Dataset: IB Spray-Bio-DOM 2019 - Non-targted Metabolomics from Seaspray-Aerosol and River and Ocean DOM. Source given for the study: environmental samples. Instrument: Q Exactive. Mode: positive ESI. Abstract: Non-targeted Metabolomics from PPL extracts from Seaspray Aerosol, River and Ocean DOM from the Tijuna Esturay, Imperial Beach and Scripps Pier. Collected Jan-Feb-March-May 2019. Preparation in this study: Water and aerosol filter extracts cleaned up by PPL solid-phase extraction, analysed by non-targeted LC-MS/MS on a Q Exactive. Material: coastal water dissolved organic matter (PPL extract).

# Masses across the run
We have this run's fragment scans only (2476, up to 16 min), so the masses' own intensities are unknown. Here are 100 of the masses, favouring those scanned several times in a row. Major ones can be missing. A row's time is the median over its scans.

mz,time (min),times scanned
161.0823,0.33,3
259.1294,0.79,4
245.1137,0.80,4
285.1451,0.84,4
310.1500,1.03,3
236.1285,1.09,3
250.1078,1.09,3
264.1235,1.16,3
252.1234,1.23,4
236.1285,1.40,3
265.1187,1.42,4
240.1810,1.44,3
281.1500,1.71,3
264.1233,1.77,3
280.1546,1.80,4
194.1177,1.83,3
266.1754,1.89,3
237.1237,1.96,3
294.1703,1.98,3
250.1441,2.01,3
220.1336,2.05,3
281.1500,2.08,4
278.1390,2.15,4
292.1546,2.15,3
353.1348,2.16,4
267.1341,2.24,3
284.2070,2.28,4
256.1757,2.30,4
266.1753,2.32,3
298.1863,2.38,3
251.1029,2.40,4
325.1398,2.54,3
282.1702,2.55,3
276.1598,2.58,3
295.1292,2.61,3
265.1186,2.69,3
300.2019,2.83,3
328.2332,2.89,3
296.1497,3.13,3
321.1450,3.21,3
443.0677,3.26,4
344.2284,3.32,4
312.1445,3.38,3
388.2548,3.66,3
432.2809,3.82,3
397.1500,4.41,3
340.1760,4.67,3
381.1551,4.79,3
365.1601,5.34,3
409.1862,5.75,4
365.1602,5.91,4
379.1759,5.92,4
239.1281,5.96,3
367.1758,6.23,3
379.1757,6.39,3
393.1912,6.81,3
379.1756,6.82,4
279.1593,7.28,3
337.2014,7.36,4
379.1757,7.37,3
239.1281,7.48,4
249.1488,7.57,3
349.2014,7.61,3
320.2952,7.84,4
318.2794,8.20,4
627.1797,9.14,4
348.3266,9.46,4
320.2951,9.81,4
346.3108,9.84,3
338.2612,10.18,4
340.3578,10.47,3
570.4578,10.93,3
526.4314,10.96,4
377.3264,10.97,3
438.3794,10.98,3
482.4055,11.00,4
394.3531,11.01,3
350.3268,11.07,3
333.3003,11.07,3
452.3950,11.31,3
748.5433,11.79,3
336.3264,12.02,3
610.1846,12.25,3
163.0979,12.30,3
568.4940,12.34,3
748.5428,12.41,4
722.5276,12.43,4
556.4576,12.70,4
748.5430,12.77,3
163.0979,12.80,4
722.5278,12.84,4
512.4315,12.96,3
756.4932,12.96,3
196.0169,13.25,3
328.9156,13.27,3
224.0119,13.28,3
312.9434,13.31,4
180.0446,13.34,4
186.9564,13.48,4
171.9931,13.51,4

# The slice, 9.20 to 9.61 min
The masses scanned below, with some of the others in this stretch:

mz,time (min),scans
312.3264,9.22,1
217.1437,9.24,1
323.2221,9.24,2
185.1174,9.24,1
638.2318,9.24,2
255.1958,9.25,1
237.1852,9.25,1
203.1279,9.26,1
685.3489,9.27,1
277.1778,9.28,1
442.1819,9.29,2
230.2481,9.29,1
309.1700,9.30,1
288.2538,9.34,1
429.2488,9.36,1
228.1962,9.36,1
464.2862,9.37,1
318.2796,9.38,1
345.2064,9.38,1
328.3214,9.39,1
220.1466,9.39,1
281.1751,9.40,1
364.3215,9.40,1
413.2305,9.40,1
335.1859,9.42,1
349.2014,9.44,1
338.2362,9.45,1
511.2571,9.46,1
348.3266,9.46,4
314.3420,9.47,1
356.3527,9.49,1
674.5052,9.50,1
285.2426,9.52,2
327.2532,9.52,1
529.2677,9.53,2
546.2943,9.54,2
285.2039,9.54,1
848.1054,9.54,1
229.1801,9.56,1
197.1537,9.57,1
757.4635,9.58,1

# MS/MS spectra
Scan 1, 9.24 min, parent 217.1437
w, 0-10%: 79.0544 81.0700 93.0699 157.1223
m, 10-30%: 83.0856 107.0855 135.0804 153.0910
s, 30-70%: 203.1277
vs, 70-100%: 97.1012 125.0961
C11H21O4+; most likely C11H20O4 as [M+H]+. No structure assigned.
Structure candidates for C11H20O4 [M+H]+, most likely first:
  0.58 Dimethyl azelate, COC(=O)CCCCCCCC(=O)OC
  0.04 10-Methoxy-10-oxodecanoic acid, COC(=O)CCCCCCCCC(=O)O
  0.38 not listed
Peak assignments:
  79.0544: C6H7+
  81.0700: C6H9+
  83.0856: C6H11+
  93.0699: C7H9+
  97.1012: C7H13+
  107.0855: C8H11+
  125.0961: C8H13O+ (C3H8O3 lost)
  135.0804: C9H11O+
  153.0910: C9H13O2+
  157.1223: C9H17O2+ (C2H4O2 lost)
  203.1277: C10H19O4+ (CH2 lost)

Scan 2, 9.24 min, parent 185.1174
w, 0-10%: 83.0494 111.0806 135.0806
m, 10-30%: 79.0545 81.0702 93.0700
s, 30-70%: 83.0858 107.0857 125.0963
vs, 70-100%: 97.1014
Ion formula C10H17O3+; adduct and structure open.
Peak assignments:
  79.0545: C6H7+
  81.0702: C6H9+
  83.0494: C5H7O+
  83.0858: C6H11+
  93.0700: C7H9+ (C3H8O3 lost)
  97.1014: C7H13+ (C3H4O3 lost)
  107.0857: C8H11+ (C2H6O3 lost)
  111.0806: C7H11O+ (C3H6O2 lost)
  125.0963: C8H13O+ (C2H4O2 lost)
  135.0806: C9H11O+

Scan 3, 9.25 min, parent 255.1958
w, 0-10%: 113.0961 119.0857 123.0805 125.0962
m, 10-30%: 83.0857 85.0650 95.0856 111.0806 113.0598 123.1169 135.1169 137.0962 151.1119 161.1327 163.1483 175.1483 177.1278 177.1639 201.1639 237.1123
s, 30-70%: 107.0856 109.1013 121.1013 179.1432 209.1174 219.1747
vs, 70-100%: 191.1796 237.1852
Ion formula C15H27O3+; adduct and structure open.
Peak assignments:
  83.0857: C6H11+
  85.0650: C5H9O+
  95.0856: C7H11+
  107.0856: C8H11+
  109.1013: C8H13+
  111.0806: C7H11O+
  113.0598: C6H9O2+
  113.0961: C7H13O+
  119.0857: C9H11+
  121.1013: C9H13+
  123.0805: C8H11O+
  123.1169: C9H15+
  125.0962: C8H13O+
  135.1169: C10H15+
  137.0962: C9H13O+
  151.1119: C10H15O+
  161.1327: C12H17+
  163.1483: C12H19+ (C3H8O3 lost)
  175.1483: C13H19+
  177.1278: C12H17O+
  177.1639: C13H21+ (C2H6O3 lost)
  179.1432: C12H19O+ (C3H8O2 lost)
  191.1796: C14H23+ (CH2O2 + H2O lost)
  201.1639: C15H21+ (3 H2O lost)
  219.1747: C15H23O+ (2 H2O lost)
  237.1852: C15H25O2+ (H2O lost)

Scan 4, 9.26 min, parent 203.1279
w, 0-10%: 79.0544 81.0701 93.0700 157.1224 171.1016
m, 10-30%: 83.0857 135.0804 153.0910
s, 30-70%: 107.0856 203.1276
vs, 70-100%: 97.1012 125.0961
Ion formula C10H19O4+; adduct and structure open. May be an in-source fragment.
Peak assignments:
  79.0544: C6H7+
  81.0701: C6H9+
  83.0857: C6H11+
  93.0700: C7H9+
  97.1012: C7H13+
  107.0856: C8H11+
  125.0961: C8H13O+ (C2H6O3 lost)
  135.0804: C9H11O+
  153.0910: C9H13O2+
  157.1224: C9H17O2+ (CH2O2 lost)
  171.1016: C9H15O3+ (CH4O lost)
  203.1276: precursor

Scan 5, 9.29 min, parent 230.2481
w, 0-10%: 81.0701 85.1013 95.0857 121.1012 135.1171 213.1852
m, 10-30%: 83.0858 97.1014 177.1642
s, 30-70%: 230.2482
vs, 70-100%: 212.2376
C14H32NO+; most likely C14H31NO as [M+H]+. No structure assigned.
Peak assignments:
  81.0701: C6H9+
  83.0858: C6H11+
  85.1013: C6H13+
  95.0857: C7H11+
  97.1014: C7H13+
  212.2376: C14H30N+ (H2O lost)
  230.2482: precursor

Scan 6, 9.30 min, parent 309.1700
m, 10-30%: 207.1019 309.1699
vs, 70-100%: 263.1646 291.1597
C17H25O5+; most likely C17H24O5 as [M+H]+. No structure assigned.
Peak assignments:
  207.1019: C12H15O3+
  263.1646: C16H23O3+ (CH2O2 lost)
  291.1597: C17H23O4+ (H2O lost)
  309.1699: precursor

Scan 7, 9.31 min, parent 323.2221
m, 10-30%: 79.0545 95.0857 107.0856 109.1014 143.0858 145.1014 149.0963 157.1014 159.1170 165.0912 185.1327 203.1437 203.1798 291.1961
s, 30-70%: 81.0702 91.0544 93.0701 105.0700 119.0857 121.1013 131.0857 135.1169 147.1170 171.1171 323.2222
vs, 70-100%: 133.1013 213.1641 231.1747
Ion formula C19H31O4+; adduct and structure open.
Peak assignments:
  79.0545: C6H7+
  81.0702: C6H9+
  91.0544: C7H7+
  93.0701: C7H9+
  95.0857: C7H11+
  105.0700: C8H9+
  107.0856: C8H11+
  109.1014: C8H13+
  119.0857: C9H11+
  121.1013: C9H13+
  131.0857: C10H11+
  133.1013: C10H13+
  135.1169: C10H15+
  143.0858: C11H11+
  145.1014: C11H13+
  147.1170: C11H15+
  149.0963: C10H13O+
  157.1014: C12H13+
  159.1170: C12H15+
  165.0912: C10H13O2+
  171.1171: C13H15+
  203.1437: C14H19O+
  203.1798: C15H23+
  213.1641: C16H21+
  231.1747: C16H23O+ (C3H8O3 lost)
  291.1961: C18H27O3+ (CH4O lost)
  323.2222: precursor

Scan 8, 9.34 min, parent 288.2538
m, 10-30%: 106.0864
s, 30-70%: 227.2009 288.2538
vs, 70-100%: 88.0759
[M+H]+ of Lauryl diethanolamide (C16H33NO3); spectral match. CCCCCCCCCCCC(=O)N(CCO)CCO Branching and double-bond position are not determined by this spectrum.
Peak assignments:
  88.0759: C4H10NO+
  106.0864: C4H12NO2+
  227.2009: C14H27O2+ (C2H7NO lost)
  288.2538: precursor

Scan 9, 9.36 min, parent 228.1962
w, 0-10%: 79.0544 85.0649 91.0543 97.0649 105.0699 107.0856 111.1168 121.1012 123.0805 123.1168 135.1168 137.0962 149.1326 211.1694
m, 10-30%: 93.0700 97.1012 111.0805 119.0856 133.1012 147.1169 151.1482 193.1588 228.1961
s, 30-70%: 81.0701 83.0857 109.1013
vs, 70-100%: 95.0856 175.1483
Ion formula C13H26NO2+; adduct and structure open.
Peak assignments:
  79.0544: C6H7+
  81.0701: C6H9+
  83.0857: C6H11+
  85.0649: C5H9O+
  91.0543: C7H7+
  93.0700: C7H9+
  95.0856: C7H11+
  97.0649: C6H9O+
  97.1012: C7H13+
  105.0699: C8H9+
  107.0856: C8H11+
  109.1013: C8H13+
  111.0805: C7H11O+
  111.1168: C8H15+
  119.0856: C9H11+
  121.1012: C9H13+
  123.0805: C8H11O+
  123.1168: C9H15+
  133.1012: C10H13+
  135.1168: C10H15+
  147.1169: C11H15+
  149.1326: C11H17+
  151.1482: C11H19+ (C2H7NO2 lost)
  175.1483: C13H19+ (2 H2O + NH3 lost)
  193.1588: C13H21O+ (H2O + NH3 lost)
  211.1694: C13H23O2+ (NH3 lost)
  228.1961: precursor

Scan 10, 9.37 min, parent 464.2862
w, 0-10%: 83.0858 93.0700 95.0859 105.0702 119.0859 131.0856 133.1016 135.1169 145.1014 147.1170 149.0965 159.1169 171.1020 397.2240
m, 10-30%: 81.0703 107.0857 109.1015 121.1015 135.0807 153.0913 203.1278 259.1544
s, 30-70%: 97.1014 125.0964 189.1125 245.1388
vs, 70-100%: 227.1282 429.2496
C22H42NO9+; most likely C22H38O9 as [M+NH4]+. No structure assigned.
Structure candidates for C22H38O9 [M+NH4]+, most likely first:
  0.05 COC(=O)CCCCCCCC(=O)OCC(O)COC(=O)CCCCCCCC(=O)O (in silico)
  0.04 COC(=O)CCCCCCCC(=O)OC(CO)COC(=O)CCCCCCCC(=O)O (in silico)
  0.04 COC(=O)CCCCCCCC(=O)OCC(CO)OC(=O)CCCCCCCC(=O)O (in silico)
  0.87 not listed
Peak assignments:
  81.0703: C6H9+
  83.0858: C6H11+
  93.0700: C7H9+
  95.0859: C7H11+
  97.1014: C7H13+
  105.0702: C8H9+
  107.0857: C8H11+
  109.1015: C8H13+
  119.0859: C9H11+
  121.1015: C9H13+
  125.0964: C8H13O+
  131.0856: C10H11+
  133.1016: C10H13+
  135.0807: C9H11O+
  135.1169: C10H15+
  145.1014: C11H13+
  147.1170: C11H15+
  149.0965: C10H13O+
  153.0913: C9H13O2+
  159.1169: C12H15+
  171.1020: C9H15O3+
  189.1125: C9H17O4+
  203.1278: C10H19O4+
  227.1282: C12H19O4+
  245.1388: C12H21O5+
  259.1544: C13H23O5+
  429.2496: C22H37O8+ (H2O + NH3 lost)

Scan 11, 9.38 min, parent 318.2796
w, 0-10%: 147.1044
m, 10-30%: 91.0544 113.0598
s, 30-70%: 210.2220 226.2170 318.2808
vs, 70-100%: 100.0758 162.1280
Ion formula C21H36NO+; adduct and structure open.
Peak assignments:
  91.0544: C7H7+
  100.0758: C5H10NO+
  162.1280: C11H16N+
  210.2220: C14H28N+
  226.2170: C14H28NO+ (C7H8 lost)
  318.2808: precursor

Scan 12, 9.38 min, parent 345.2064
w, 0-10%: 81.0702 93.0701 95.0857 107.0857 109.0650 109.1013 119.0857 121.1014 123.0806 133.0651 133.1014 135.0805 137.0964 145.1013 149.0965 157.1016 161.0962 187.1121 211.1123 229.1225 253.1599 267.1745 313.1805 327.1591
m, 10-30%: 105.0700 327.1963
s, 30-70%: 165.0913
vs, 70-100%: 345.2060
Ion formula C21H29O4+; adduct and structure open.
Peak assignments:
  81.0702: C6H9+
  93.0701: C7H9+
  95.0857: C7H11+
  105.0700: C8H9+
  107.0857: C8H11+
  109.0650: C7H9O+
  109.1013: C8H13+
  119.0857: C9H11+
  121.1014: C9H13+
  123.0806: C8H11O+
  133.0651: C9H9O+
  133.1014: C10H13+
  135.0805: C9H11O+
  137.0964: C9H13O+
  145.1013: C11H13+
  149.0965: C10H13O+
  157.1016: C12H13+
  161.0962: C11H13O+
  165.0913: C10H13O2+
  187.1121: C13H15O+
  211.1123: C15H15O+
  229.1225: C15H17O2+
  253.1599: C18H21O+ (C3H8O3 lost)
  267.1745: C19H23O+ (C2H6O3 lost)
  313.1805: C20H25O3+ (CH4O lost)
  327.1963: C21H27O3+ (H2O lost)
  345.2060: precursor

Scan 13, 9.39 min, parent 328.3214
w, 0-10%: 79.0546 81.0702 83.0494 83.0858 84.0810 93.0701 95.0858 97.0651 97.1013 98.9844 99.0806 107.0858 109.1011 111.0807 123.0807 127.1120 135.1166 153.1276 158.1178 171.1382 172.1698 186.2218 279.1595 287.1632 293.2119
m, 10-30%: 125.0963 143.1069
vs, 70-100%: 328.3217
Ion formula C20H42NO2+; adduct and structure open.
Peak assignments:
  79.0546: C6H7+
  81.0702: C6H9+
  83.0494: C5H7O+
  83.0858: C6H11+
  84.0810: C5H10N+
  93.0701: C7H9+
  95.0858: C7H11+
  97.0651: C6H9O+
  97.1013: C7H13+
  99.0806: C6H11O+
  107.0858: C8H11+
  109.1011: C8H13+
  111.0807: C7H11O+
  123.0807: C8H11O+
  125.0963: C8H13O+
  127.1120: C8H15O+
  135.1166: C10H15+
  143.1069: C8H15O2+
  153.1276: C10H17O+
  158.1178: C8H16NO2+
  171.1382: C10H19O2+
  172.1698: C10H22NO+
  186.2218: C12H28N+
  328.3217: precursor

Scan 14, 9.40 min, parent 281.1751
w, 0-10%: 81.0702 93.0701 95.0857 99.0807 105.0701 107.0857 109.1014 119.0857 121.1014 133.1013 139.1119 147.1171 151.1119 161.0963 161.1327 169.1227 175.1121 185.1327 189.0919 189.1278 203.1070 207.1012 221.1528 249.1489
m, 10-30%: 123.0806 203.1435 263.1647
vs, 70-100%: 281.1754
Ion formula C16H25O4+; adduct and structure open.
Peak assignments:
  81.0702: C6H9+
  93.0701: C7H9+
  95.0857: C7H11+
  99.0807: C6H11O+
  105.0701: C8H9+
  107.0857: C8H11+
  109.1014: C8H13+
  119.0857: C9H11+
  121.1014: C9H13+
  123.0806: C8H11O+
  133.1013: C10H13+
  139.1119: C9H15O+
  147.1171: C11H15+
  151.1119: C10H15O+
  161.0963: C11H13O+
  161.1327: C12H17+
  169.1227: C10H17O2+
  175.1121: C12H15O+
  185.1327: C14H17+
  189.1278: C13H17O+ (C3H8O3 lost)
  203.1070: C13H15O2+
  203.1435: C14H19O+ (C2H6O3 lost)
  207.1012: C12H15O3+ (C4H10O lost)
  249.1489: C15H21O3+ (CH4O lost)
  263.1647: C16H23O3+ (H2O lost)
  281.1754: precursor

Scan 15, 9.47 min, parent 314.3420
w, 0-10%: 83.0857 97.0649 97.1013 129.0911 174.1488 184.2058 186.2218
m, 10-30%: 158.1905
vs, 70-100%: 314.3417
Ion formula C20H44NO+; adduct and structure open.
Peak assignments:
  83.0857: C6H11+
  97.1013: C7H13+
  158.1905: C10H24N+
  184.2058: C12H26N+
  186.2218: C12H28N+
  314.3417: precursor

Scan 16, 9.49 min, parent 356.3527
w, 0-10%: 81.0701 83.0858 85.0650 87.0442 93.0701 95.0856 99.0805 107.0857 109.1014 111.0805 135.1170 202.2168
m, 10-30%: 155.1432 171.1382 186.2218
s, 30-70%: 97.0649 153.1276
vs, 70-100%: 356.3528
Ion formula C22H46NO2+; adduct and structure open.
Peak assignments:
  81.0701: C6H9+
  83.0858: C6H11+
  85.0650: C5H9O+
  87.0442: C4H7O2+
  93.0701: C7H9+
  95.0856: C7H11+
  97.0649: C6H9O+
  99.0805: C6H11O+
  107.0857: C8H11+
  109.1014: C8H13+
  111.0805: C7H11O+
  135.1170: C10H15+
  153.1276: C10H17O+
  155.1432: C10H19O+
  171.1382: C10H19O2+
  186.2218: C12H28N+
  202.2168: C12H28NO+
  356.3528: precursor

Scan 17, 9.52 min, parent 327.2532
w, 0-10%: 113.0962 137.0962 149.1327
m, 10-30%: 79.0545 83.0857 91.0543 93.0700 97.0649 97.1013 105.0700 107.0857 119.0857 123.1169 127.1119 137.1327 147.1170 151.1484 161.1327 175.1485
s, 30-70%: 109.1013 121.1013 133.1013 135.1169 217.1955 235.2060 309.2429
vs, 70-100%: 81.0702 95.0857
Ion formula C19H35O4+; adduct and structure open.
Peak assignments:
  79.0545: C6H7+
  81.0702: C6H9+
  83.0857: C6H11+
  91.0543: C7H7+
  93.0700: C7H9+
  95.0857: C7H11+
  97.0649: C6H9O+
  97.1013: C7H13+
  105.0700: C8H9+
  107.0857: C8H11+
  109.1013: C8H13+
  113.0962: C7H13O+
  119.0857: C9H11+
  121.1013: C9H13+
  123.1169: C9H15+
  127.1119: C8H15O+
  133.1013: C10H13+
  135.1169: C10H15+
  137.0962: C9H13O+
  137.1327: C10H17+
  147.1170: C11H15+
  149.1327: C11H17+
  151.1484: C11H19+
  161.1327: C12H17+
  175.1485: C13H19+
  217.1955: C16H25+
  235.2060: C16H27O+ (C3H8O3 lost)
  309.2429: C19H33O3+ (H2O lost)

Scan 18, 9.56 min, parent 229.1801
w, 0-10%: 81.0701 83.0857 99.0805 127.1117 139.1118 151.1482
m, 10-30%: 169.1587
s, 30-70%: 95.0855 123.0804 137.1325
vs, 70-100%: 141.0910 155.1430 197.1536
C13H25O3+; most likely C13H24O3 as [M+H]+. No structure assigned.
Peak assignments:
  81.0701: C6H9+
  83.0857: C6H11+
  95.0855: C7H11+
  99.0805: C6H11O+
  123.0804: C8H11O+
  127.1117: C8H15O+
  137.1325: C10H17+ (C3H8O3 lost)
  139.1118: C9H15O+ (C4H10O2 lost)
  141.0910: C8H13O2+ (C5H12O lost)
  151.1482: C11H19+ (C2H6O3 lost)
  155.1430: C10H19O+ (C3H6O2 lost)
  169.1587: C11H21O+ (C2H4O2 lost)
  197.1536: C12H21O2+ (CH4O lost)

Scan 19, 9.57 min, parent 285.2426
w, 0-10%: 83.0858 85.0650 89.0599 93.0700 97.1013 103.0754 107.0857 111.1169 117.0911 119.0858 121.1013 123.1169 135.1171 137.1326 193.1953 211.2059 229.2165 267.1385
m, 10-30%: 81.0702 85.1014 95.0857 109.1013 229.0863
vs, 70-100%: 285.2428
Ion formula C17H33O3+; adduct and structure open.
Peak assignments:
  81.0702: C6H9+
  83.0858: C6H11+
  85.0650: C5H9O+
  85.1014: C6H13+
  93.0700: C7H9+
  95.0857: C7H11+
  97.1013: C7H13+
  103.0754: C5H11O2+
  107.0857: C8H11+
  109.1013: C8H13+
  111.1169: C8H15+
  117.0911: C6H13O2+
  119.0858: C9H11+
  121.1013: C9H13+
  123.1169: C9H15+
  135.1171: C10H15+
  137.1326: C10H17+
  193.1953: C14H25+ (C3H8O3 lost)
  211.2059: C14H27O+ (C3H6O2 lost)
  229.2165: C14H29O2+ (C3H4O lost)
  285.2428: precursor

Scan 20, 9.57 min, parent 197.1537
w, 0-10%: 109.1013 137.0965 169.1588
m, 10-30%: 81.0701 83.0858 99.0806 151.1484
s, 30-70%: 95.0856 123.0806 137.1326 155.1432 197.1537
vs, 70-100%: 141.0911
Ion formula C12H21O2+; adduct and structure open.
Peak assignments:
  81.0701: C6H9+
  83.0858: C6H11+
  95.0856: C7H11+
  99.0806: C6H11O+ (C6H10O lost)
  109.1013: C8H13+ (C4H8O2 lost)
  123.0806: C8H11O+ (C4H10O lost)
  137.0965: C9H13O+ (C3H8O lost)
  137.1326: C10H17+ (C2H4O2 lost)
  141.0911: C8H13O2+ (C4H8 lost)
  151.1484: C11H19+ (CH2O2 lost)
  155.1432: C10H19O+ (C2H2O lost)
  169.1588: C11H21O+ (CO lost)
  197.1537: precursor

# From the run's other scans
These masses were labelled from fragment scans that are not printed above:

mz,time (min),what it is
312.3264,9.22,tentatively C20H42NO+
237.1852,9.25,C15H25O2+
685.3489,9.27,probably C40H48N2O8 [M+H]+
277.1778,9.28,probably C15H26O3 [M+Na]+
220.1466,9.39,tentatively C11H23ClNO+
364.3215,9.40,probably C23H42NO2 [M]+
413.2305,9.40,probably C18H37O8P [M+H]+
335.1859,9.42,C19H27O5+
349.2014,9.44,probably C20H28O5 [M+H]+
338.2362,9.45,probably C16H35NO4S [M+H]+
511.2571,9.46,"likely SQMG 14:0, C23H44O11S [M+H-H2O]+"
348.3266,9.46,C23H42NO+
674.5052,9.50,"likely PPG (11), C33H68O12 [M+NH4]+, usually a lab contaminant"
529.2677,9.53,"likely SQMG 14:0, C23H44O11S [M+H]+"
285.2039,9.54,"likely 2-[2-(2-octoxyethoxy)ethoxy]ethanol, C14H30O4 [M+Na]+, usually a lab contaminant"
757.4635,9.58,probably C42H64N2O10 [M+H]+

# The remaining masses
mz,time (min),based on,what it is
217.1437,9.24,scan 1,probably C11H20O4 [M+H]+
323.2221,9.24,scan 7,C19H31O4+
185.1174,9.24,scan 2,C10H17O3+
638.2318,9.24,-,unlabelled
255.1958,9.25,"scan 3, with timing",probably [M+H]+ of the molecule that gives 277.1778 (C15H26O3)
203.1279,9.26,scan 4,C10H19O4+
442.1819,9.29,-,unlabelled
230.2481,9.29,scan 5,probably C14H31NO [M+H]+
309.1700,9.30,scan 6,probably C17H24O5 [M+H]+
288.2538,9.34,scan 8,"putatively Lauryl diethanolamide or an isomer, C16H33NO3 [M+H]+, usually a lab contaminant"
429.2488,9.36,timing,probably [M+H-H2O]+ of the molecule that gives 464.2862 (C22H38O9)
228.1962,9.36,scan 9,C13H26NO2+
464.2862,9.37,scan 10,probably C22H38O9 [M+NH4]+
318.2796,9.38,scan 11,C21H36NO+
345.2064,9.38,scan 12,C21H29O4+
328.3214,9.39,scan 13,C20H42NO2+
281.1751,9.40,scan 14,C16H25O4+
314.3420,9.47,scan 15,C20H44NO+
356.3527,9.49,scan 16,C22H46NO2+
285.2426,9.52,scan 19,C17H33O3+
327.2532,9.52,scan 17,C19H35O4+
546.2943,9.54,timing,probably [M+NH4]+ of the molecule that gives 529.2677 (likely SQMG 14:0)
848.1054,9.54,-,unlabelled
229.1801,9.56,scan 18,probably C13H24O3 [M+H]+
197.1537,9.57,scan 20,C12H21O2+

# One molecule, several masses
- At 9.28 min, 2 masses probably come from one molecule, C15H26O3: 277.1778 [M+Na]+ and 255.1958 [M+H]+.
- At 9.37 min, 2 masses probably come from one molecule, C22H38O9: 464.2862 [M+NH4]+ and 429.2488 [M+H-H2O]+.
- At 9.53 min, 2 masses probably come from one molecule, likely SQMG 14:0 (C23H44O11S): 529.2677 [M+H]+ and 546.2943 [M+NH4]+.